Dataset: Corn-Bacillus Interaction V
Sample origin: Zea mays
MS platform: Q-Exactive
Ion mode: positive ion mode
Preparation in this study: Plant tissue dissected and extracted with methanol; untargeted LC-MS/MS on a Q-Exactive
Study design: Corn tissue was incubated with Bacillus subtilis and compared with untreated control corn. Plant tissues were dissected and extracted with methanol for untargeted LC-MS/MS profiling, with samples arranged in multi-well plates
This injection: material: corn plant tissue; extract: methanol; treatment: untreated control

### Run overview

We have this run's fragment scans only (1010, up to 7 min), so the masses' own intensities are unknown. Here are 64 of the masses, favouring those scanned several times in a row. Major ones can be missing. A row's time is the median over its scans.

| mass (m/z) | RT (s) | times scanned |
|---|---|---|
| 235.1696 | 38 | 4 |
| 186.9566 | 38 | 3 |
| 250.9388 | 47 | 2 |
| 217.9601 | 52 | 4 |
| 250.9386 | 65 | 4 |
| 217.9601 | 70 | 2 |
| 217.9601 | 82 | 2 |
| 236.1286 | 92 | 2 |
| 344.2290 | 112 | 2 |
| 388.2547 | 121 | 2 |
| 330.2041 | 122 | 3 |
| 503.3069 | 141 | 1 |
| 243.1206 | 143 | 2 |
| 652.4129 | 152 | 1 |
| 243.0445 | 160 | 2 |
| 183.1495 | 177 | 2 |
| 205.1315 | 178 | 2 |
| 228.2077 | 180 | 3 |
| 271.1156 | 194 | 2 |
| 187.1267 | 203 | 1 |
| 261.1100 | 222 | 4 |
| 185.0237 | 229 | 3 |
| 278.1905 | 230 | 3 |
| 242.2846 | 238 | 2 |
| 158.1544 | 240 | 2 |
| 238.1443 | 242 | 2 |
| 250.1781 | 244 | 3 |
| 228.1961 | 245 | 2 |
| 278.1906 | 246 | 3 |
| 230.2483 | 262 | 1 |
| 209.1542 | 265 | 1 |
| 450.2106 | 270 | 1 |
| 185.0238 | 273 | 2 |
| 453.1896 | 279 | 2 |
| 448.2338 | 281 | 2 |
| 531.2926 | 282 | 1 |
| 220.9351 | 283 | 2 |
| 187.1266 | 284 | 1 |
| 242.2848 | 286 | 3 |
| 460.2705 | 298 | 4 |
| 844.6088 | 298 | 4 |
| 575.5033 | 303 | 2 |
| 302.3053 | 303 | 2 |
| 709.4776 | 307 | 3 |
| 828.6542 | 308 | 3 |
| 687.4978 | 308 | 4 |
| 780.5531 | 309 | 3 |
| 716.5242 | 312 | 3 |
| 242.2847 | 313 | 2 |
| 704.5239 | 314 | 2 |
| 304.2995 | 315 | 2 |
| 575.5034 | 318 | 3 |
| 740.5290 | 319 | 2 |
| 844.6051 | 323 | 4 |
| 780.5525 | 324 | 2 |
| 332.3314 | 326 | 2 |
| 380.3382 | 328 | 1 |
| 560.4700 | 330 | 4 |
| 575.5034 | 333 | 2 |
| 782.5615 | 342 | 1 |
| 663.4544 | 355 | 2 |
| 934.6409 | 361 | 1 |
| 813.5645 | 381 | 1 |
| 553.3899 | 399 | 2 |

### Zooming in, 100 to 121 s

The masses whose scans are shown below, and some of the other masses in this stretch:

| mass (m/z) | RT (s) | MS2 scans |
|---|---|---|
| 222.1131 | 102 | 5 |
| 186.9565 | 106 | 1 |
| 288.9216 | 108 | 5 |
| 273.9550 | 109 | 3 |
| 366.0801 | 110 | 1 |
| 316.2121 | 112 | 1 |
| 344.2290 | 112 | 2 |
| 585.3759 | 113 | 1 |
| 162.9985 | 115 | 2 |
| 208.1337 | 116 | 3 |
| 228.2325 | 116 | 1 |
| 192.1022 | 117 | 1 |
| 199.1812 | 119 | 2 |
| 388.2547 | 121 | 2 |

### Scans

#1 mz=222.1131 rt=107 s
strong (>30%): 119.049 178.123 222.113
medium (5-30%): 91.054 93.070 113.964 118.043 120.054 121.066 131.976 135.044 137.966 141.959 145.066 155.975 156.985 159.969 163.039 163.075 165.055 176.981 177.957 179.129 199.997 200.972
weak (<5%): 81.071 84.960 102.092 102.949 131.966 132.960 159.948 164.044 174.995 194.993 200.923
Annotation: Composition C12H16NO3+; not identified further.

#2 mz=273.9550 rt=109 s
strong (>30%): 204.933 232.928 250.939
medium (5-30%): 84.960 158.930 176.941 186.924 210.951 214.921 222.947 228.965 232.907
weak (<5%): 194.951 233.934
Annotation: Likely inorganic or metal-containing ion. Confidence 0.80.

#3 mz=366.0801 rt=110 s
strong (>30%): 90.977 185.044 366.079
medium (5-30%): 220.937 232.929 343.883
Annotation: Composition C14H17NNaO9+; not identified further. This scan alone may not settle the call.

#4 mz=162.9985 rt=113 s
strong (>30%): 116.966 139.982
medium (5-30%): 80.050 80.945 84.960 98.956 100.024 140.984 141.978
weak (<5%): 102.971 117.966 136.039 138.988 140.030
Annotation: Likely inorganic or metal-containing ion. Confidence 0.80.

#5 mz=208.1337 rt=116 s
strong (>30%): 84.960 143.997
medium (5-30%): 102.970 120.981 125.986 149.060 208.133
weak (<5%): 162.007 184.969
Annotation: Tentative composition C12H18NO2+. Much of the strong signal is not assigned to this ion.

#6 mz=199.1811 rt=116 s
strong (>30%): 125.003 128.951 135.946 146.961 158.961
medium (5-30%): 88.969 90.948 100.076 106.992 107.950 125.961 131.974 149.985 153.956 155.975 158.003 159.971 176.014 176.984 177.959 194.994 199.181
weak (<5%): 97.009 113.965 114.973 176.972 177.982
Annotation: Tentative composition C11H23N2O+. This spectrum alone may not be enough to confirm it. Much of the strong signal is not assigned to this ion.

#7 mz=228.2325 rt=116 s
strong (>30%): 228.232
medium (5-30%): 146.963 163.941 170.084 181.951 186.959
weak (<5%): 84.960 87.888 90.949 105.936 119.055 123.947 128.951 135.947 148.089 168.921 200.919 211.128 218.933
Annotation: Likely inorganic or metal-containing ion. Confidence 0.80.

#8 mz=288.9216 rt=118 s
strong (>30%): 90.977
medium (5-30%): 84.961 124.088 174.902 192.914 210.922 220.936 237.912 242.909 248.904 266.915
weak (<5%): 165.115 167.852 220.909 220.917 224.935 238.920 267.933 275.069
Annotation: Likely inorganic or metal-containing ion. Confidence 0.80.

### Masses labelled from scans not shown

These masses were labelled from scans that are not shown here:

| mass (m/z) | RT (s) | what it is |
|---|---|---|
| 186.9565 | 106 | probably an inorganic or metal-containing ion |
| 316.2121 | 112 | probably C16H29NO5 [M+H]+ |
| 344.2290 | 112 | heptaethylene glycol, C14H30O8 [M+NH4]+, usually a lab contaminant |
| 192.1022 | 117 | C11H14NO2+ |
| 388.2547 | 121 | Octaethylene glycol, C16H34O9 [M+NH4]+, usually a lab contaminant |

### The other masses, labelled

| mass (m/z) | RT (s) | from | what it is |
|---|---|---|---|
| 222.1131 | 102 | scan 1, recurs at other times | probably C12H16NO3+ (perhaps background, or a peak's tail) |
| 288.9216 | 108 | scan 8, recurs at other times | probably an inorganic or metal-containing ion (perhaps background, or a peak's tail) |
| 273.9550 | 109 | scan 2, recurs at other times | probably an inorganic or metal-containing ion (perhaps background, or a peak's tail) |
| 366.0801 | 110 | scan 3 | probably C14H17NNaO9+ |
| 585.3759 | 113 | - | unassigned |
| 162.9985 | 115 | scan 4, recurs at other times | probably an inorganic or metal-containing ion (perhaps background, or a peak's tail) |
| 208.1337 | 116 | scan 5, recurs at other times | tentatively C12H18NO2+ (the spectrum may be mixed) (perhaps background, or a peak's tail) |
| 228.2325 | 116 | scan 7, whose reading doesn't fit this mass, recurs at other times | unassigned (perhaps background, or a peak's tail) |
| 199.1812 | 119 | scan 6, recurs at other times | tentatively C11H23N2O+ (the spectrum may be mixed) (perhaps background, or a peak's tail) |